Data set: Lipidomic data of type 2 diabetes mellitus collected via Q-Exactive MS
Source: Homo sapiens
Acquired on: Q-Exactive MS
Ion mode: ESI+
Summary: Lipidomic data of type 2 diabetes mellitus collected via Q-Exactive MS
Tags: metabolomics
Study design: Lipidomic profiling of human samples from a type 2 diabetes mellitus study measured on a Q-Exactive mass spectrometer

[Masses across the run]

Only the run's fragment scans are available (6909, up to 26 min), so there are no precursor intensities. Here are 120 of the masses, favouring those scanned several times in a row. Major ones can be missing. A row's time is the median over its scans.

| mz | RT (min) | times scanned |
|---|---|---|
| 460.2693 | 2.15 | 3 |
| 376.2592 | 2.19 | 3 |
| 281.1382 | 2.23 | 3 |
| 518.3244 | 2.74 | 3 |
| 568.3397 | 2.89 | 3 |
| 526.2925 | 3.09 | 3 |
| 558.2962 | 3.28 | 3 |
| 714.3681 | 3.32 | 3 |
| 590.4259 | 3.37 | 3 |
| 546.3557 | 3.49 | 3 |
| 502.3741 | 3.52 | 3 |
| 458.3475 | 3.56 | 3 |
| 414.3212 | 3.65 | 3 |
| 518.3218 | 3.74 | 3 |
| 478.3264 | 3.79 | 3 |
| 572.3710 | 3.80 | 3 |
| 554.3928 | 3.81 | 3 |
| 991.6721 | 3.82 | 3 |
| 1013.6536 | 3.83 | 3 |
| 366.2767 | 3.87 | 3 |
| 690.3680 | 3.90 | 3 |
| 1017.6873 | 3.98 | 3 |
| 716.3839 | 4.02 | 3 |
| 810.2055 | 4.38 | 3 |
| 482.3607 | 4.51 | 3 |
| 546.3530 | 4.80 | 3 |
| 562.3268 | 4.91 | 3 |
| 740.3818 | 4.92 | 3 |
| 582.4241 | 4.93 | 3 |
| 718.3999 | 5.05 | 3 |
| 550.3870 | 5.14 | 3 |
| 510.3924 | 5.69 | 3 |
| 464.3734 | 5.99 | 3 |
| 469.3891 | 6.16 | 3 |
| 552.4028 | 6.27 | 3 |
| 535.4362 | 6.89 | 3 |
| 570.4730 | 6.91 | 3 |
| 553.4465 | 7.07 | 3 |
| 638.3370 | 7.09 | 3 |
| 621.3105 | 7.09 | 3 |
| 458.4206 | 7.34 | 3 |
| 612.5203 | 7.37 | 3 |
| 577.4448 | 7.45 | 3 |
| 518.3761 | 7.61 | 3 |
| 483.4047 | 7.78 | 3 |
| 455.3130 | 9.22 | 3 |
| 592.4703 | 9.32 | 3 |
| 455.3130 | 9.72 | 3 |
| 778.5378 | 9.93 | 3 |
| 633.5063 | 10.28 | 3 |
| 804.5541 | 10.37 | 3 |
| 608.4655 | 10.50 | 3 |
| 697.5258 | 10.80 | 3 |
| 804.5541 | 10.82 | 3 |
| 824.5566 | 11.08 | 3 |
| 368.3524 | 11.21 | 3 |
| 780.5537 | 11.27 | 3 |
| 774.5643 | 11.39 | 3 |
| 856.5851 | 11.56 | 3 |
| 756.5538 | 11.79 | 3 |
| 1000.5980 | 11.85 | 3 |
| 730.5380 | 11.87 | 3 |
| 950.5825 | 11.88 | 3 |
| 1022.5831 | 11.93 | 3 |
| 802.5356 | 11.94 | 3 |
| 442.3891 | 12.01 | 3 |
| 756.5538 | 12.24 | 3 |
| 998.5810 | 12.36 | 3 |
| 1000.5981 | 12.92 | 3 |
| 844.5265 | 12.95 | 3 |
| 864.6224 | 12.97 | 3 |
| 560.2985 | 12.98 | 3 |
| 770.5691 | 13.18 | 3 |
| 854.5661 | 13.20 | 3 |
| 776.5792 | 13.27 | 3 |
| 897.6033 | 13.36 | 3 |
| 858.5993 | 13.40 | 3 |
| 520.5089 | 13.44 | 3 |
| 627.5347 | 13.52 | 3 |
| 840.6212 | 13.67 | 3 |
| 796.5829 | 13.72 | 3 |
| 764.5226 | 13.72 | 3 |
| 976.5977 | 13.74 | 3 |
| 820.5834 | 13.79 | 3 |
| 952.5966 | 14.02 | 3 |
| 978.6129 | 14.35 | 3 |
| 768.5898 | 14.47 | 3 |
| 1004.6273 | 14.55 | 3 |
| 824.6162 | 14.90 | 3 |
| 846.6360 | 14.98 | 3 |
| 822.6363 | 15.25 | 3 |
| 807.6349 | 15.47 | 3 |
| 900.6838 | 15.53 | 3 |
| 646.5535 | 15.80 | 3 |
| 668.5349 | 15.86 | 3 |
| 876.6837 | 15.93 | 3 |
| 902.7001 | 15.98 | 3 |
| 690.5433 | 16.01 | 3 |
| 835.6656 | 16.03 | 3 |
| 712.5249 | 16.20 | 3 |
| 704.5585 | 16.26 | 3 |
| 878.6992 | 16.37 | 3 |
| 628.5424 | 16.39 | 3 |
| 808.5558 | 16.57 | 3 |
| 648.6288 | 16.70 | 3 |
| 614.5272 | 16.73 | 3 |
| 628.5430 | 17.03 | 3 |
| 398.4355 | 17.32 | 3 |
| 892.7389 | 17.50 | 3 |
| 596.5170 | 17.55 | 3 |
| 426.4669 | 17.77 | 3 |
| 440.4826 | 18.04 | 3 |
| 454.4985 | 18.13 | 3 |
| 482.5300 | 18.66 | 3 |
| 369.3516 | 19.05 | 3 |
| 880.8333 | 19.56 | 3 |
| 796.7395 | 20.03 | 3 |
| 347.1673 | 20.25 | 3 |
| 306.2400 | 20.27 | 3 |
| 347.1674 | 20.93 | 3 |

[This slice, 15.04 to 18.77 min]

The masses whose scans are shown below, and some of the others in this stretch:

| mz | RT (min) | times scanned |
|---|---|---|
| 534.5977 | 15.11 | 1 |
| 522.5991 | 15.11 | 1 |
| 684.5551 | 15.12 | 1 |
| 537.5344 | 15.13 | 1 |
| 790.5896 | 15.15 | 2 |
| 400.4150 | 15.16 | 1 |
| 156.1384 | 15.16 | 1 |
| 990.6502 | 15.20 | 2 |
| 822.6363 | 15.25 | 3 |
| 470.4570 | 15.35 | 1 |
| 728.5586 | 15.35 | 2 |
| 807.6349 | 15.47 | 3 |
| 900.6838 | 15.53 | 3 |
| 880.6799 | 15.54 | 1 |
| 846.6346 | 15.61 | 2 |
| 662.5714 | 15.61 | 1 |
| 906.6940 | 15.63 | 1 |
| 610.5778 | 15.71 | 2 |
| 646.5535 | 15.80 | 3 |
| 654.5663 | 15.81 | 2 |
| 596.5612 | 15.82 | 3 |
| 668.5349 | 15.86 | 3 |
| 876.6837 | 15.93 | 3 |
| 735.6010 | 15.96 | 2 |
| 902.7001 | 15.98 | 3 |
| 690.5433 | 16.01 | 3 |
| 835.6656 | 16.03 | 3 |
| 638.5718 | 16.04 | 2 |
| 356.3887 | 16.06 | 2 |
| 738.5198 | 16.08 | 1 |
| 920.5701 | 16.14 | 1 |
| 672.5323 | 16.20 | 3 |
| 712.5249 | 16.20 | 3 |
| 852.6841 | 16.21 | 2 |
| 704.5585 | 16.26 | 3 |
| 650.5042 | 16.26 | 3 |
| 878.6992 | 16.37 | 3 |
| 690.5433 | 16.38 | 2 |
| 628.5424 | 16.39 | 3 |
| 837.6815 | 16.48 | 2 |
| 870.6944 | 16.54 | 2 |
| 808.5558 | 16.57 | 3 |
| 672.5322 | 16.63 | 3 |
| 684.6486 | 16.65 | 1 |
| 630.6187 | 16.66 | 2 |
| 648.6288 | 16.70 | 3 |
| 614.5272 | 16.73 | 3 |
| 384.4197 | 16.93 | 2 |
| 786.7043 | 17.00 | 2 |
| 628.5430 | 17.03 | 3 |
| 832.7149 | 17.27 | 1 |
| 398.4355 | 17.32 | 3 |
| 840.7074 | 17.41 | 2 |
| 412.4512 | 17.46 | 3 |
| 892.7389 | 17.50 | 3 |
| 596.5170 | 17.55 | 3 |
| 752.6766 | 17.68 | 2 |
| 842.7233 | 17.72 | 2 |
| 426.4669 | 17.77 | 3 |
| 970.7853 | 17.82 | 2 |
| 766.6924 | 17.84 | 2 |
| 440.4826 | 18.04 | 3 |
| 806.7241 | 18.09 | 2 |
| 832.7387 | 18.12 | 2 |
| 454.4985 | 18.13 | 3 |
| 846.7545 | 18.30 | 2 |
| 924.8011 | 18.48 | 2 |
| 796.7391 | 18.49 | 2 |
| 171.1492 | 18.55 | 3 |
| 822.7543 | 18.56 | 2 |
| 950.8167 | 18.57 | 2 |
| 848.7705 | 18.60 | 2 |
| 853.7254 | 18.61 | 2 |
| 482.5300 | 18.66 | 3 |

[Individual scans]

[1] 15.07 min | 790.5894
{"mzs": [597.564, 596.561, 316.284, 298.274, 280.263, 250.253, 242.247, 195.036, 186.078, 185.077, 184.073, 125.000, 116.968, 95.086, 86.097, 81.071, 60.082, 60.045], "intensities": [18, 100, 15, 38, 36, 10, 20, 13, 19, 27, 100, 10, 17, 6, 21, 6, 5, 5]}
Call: Low-mass fragments fit 95.086 C7H11+, 86.097 C5H12N+, 81.071 C6H9+. Formula: undetermined. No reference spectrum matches.

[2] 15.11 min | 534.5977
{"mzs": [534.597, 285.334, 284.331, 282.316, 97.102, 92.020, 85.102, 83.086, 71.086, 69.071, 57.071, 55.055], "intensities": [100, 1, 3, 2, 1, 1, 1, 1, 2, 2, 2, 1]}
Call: Low-mass fragments fit 97.102 C7H13+, 85.102 C6H13+, 83.086 C6H11+, 71.086 C5H11+, 69.071 C5H9+. Formula: undetermined. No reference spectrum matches.

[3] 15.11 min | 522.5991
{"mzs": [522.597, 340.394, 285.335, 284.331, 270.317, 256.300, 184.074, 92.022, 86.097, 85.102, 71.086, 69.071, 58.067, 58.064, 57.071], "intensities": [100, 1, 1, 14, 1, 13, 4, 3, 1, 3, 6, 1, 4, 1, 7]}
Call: Low-mass fragments fit 85.102 C6H13+, 71.086 C5H11+. Formula: undetermined. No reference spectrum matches.

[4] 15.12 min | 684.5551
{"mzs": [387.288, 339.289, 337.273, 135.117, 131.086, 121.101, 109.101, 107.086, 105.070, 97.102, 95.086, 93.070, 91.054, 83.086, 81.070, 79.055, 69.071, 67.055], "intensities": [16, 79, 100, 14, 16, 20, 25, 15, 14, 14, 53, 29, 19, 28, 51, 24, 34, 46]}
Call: Fragments: 95.086 C7H11+, 93.070 C7H9+, 83.086 C6H11+, 81.070 C6H9+, 69.071 C5H9+, 67.055 C5H7+. Composition C43H74NO5+; not identified further.

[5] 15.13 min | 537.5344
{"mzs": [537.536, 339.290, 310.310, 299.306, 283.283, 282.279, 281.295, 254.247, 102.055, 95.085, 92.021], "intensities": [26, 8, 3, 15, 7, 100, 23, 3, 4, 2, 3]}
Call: Composition C34H69N2O2+; not identified further.

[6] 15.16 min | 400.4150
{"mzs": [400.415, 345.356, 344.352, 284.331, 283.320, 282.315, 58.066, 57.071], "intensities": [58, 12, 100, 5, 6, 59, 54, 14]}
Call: Fragments: 284.331 C19H42N+, 58.066 C3H8N+, 57.071 C4H9+. Ion C25H54NO2+, likely [M]+ of C25H54NO2; structure open.

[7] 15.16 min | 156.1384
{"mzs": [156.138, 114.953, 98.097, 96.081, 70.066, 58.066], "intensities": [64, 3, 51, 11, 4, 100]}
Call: Assigned ions: 98.097 C6H12N+, 96.081 C6H10N+, 58.066 C3H8N+. [M+H]+ of C9H17NO; best candidate, uncertain: Triacetonamine, CC1(C)CC(=O)CC(C)(C)N1.
Possible structures for C9H17NO [M+H]+ (probability): Triacetonamine, CC1(C)CC(=O)CC(C)(C)N1 66%; none of these 34%

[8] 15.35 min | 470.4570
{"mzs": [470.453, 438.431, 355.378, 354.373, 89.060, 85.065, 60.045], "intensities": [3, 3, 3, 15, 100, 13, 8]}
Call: Best ion formula, uncertain: C29H60NO3+.

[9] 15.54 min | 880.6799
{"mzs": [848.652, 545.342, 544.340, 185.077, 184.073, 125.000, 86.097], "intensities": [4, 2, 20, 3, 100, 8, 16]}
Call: Composition C51H95NO8P+; not identified further.

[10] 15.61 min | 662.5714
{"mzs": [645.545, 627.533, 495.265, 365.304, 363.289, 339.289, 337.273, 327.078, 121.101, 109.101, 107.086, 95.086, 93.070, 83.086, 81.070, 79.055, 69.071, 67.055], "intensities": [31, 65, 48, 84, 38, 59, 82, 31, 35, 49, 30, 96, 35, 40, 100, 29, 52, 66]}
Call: Lipid: DG 38:4 (C41H72O5, [M+NH4]+).

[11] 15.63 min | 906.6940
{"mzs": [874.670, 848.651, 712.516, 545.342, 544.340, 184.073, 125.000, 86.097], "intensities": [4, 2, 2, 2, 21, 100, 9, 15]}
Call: Composition C53H97NO8P+; not identified further.

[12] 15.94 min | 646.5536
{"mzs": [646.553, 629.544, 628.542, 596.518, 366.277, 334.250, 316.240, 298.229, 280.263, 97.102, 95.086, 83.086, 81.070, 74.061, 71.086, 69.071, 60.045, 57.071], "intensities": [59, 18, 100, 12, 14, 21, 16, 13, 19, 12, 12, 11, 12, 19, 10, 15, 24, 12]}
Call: Low-mass fragments fit 97.102 C7H13+, 95.086 C7H11+, 81.070 C6H9+, 74.061 C3H8NO+, 69.071 C5H9+. Formula: undetermined. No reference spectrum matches.

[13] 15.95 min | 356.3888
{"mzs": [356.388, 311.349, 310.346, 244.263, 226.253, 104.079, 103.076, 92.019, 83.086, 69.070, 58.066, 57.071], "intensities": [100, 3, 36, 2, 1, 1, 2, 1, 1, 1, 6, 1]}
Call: Assigned ions: 244.263 C15H34NO+, 58.066 C3H8N+. Ion C23H50NO+, likely [M+H]+ of C23H49NO; structure open.

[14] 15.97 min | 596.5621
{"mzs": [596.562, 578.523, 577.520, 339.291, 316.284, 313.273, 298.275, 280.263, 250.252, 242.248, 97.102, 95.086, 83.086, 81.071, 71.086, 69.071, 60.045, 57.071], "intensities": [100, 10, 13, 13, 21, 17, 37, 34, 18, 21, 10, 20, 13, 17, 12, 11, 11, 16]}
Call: Best ion formula, uncertain: C37H74NO4+.

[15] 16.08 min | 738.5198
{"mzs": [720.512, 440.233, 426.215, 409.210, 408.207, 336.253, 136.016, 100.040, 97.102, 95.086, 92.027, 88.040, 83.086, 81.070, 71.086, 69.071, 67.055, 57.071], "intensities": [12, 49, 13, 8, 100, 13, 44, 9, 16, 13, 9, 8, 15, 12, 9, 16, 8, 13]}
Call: Ion C40H65FN9O3+; neutral C40H64FN9O3, RDBE 13; structure open.

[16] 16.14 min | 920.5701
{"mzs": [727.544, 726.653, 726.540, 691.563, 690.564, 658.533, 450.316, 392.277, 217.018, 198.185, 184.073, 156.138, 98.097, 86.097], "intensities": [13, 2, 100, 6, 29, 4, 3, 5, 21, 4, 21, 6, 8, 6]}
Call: Low-mass fragments fit 98.097 C6H12N+, 86.097 C5H12N+. Formula: undetermined. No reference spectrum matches.

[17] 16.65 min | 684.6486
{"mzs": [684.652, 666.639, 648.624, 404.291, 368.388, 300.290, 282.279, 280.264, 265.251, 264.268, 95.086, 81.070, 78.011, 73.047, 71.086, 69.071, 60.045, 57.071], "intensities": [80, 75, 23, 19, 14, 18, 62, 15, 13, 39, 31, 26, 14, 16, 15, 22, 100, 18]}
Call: Peaks explained: 282.279 C18H36NO+, 95.086 C7H11+, 81.070 C6H9+, 60.045 C2H6NO+. Ion C42H86NO5+, likely [M+H]+ of C42H85NO5; structure open.

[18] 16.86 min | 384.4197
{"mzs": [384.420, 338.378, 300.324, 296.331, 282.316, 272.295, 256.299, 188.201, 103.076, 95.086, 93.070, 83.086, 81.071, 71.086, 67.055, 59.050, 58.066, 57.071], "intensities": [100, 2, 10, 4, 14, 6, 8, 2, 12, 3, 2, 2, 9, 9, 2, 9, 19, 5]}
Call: Composition C25H54NO+; not identified further.

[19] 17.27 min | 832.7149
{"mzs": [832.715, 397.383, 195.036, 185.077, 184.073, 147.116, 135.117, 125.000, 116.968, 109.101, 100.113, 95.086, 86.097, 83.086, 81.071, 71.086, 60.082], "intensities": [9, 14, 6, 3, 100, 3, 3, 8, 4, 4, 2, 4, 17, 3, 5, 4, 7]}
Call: Fragment formulas: 184.073 C5H15NO4P+, 86.097 C5H12N+. [M+H]+ of PC O-40:0, C48H98NO7P (rule-based lipid annotation).

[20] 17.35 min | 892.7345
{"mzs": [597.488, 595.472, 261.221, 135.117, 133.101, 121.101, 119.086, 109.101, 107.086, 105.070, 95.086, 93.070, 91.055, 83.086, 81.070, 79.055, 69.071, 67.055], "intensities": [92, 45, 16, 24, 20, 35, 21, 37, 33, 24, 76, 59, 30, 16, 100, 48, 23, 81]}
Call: Ion C57H98NO6+, likely [M+NH4]+ of C57H94O6; structure open.

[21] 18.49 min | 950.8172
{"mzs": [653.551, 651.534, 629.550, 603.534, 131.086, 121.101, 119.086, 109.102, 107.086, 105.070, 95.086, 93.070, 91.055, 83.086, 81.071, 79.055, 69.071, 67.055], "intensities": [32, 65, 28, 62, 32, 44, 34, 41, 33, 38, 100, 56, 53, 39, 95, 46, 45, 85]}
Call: triacylglycerol; TG 58:7; C61H104O6; [M+NH4]+.

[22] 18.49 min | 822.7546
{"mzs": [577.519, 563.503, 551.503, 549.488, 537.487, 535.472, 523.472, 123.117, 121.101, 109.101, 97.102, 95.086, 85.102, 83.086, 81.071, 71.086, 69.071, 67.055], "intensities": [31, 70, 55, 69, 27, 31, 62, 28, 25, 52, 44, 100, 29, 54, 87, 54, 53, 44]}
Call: Fragments: 549.488 C35H65O4+, 523.472 C33H63O4+, 95.086 C7H11+, 81.071 C6H9+. triacylglycerol; TG 48:1; C51H96O6; [M+NH4]+. Only the total of carbons and double bonds is known.

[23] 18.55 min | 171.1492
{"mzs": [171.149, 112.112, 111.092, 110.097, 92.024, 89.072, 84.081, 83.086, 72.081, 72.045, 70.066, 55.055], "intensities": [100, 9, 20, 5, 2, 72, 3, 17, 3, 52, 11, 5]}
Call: Peaks explained: 111.092 C6H11N2+, 89.072 C3H9N2O+, 72.045 C3H6NO+. Ion C9H19N2O+, likely [M+H]+ of C9H18N2O; structure open.
Possible structures for C9H18N2O [M+H]+ (probability): 3-Cyclohexyl-1,1-dimethylurea, CN(C)C(=O)NC1CCCCC1 28%; none of these 72%

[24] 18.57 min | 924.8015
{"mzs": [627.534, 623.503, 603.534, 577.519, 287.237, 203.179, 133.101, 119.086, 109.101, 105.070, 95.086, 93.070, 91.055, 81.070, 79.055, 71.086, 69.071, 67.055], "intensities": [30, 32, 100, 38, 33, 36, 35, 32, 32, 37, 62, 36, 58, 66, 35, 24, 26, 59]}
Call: triacylglycerol; TG 56:6; C59H102O6; [M+NH4]+. Sum composition; the individual chains are not resolved.

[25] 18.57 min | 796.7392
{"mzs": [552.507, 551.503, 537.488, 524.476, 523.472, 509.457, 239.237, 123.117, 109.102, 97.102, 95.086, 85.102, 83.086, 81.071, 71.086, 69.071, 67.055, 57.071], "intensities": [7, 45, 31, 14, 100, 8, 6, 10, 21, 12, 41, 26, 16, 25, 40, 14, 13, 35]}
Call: triacylglycerol; TG 46:0; C49H94O6; [M+NH4]+. Only the total of carbons and double bonds is known.

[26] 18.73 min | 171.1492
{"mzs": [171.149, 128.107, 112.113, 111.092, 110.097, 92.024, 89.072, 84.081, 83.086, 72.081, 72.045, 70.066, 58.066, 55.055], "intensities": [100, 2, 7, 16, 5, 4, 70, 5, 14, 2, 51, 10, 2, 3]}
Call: Ion C9H19N2O+, likely [M+H]+ of C9H18N2O; structure open.
Possible structures for C9H18N2O [M+H]+ (probability): 3-Cyclohexyl-1,1-dimethylurea, CN(C)C(=O)NC1CCCCC1 28%; none of these 72%

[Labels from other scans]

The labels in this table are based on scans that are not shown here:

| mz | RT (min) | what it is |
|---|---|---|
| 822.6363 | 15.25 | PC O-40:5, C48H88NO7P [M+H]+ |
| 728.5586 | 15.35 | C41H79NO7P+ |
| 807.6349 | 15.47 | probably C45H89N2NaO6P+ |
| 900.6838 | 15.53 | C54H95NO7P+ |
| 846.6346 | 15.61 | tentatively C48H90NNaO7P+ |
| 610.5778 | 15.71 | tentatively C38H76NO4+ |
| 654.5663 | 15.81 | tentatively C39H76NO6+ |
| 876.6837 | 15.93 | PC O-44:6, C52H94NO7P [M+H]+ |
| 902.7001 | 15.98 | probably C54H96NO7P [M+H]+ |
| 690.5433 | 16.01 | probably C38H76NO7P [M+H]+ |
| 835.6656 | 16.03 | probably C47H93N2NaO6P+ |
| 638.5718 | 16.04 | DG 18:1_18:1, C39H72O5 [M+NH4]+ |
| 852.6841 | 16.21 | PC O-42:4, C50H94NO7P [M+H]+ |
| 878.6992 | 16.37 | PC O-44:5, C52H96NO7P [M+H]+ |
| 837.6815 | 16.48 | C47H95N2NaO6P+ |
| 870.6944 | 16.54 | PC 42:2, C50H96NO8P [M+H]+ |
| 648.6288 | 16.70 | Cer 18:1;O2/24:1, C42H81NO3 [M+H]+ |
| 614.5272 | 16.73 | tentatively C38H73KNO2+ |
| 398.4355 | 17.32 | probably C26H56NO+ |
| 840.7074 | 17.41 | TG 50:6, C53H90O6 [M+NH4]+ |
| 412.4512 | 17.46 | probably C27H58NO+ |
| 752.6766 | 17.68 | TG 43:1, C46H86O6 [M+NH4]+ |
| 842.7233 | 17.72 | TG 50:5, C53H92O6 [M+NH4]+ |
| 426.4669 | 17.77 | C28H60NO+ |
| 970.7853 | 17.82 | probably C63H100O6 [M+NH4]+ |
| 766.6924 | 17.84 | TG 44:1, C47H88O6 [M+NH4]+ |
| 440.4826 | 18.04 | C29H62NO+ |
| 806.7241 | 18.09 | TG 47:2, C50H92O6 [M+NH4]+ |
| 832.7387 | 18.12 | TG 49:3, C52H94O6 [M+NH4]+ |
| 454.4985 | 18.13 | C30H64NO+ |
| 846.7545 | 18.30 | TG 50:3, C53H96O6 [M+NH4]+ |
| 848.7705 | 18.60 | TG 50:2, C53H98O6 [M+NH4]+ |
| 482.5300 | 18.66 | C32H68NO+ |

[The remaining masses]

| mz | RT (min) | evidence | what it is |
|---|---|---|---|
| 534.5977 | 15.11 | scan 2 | not assigned |
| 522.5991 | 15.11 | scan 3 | not assigned |
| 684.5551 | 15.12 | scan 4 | C43H74NO5+ |
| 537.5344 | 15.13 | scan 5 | probably C34H69N2O2+ |
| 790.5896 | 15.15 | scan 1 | not assigned |
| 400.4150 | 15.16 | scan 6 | probably C25H54NO2 [M]+ |
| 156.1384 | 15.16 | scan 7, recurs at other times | tentatively Triacetonamine, C9H17NO [M+H]+, usually a lab contaminant (perhaps background, or a peak's tail) |
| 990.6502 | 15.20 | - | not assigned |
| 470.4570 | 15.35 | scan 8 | tentatively C29H60NO3+ |
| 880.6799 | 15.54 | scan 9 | C51H95NO8P+ |
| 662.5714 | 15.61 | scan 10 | DG 38:4, C41H72O5 [M+NH4]+ |
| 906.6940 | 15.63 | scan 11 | C53H97NO8P+ |
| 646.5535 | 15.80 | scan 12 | not assigned |
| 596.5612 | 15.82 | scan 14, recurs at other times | tentatively C37H74NO4+ (perhaps background, or a peak's tail) |
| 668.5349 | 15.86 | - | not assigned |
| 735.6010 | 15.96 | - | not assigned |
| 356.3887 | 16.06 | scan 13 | probably C23H49NO [M+H]+ |
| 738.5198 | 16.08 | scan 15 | C40H65FN9O3+ |
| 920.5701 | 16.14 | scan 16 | not assigned |
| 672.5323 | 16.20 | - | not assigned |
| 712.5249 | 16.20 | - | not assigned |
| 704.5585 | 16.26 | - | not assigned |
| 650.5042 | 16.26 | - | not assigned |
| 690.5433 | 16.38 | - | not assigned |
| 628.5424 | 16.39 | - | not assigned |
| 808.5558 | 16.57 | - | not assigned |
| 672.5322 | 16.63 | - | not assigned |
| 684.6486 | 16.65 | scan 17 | probably C42H85NO5 [M+H]+ |
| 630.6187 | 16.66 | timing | probably [M+H-H2O]+ of the molecule that gives 648.6288 (Cer 18:1;O2/24:1) |
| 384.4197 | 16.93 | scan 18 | C25H54NO+ |
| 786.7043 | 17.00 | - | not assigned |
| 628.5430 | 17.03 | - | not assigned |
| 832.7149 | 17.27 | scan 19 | PC O-40:0, C48H98NO7P [M+H]+ |
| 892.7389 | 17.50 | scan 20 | probably C57H94O6 [M+NH4]+ |
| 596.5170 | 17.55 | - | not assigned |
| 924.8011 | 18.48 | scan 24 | TG 56:6, C59H102O6 [M+NH4]+ |
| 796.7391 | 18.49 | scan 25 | TG 46:0, C49H94O6 [M+NH4]+ |
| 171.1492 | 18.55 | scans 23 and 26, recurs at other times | probably C9H18N2O [M+H]+ (perhaps background, or a peak's tail) |
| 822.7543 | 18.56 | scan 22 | TG 48:1, C51H96O6 [M+NH4]+ |
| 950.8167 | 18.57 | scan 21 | TG 58:7, C61H104O6 [M+NH4]+ |
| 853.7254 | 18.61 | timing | probably [M+Na]+ of the molecule that gives 848.7705 (TG 50:2) |

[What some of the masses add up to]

- At 16.70 min, 2 masses probably come from one molecule, Cer 18:1;O2/24:1 (C42H81NO3): 648.6288 [M+H]+ and 630.6187 [M+H-H2O]+.
- At 18.60 min, 2 masses probably come from one molecule, TG 50:2 (C53H98O6): 848.7705 [M+NH4]+ and 853.7254 [M+Na]+.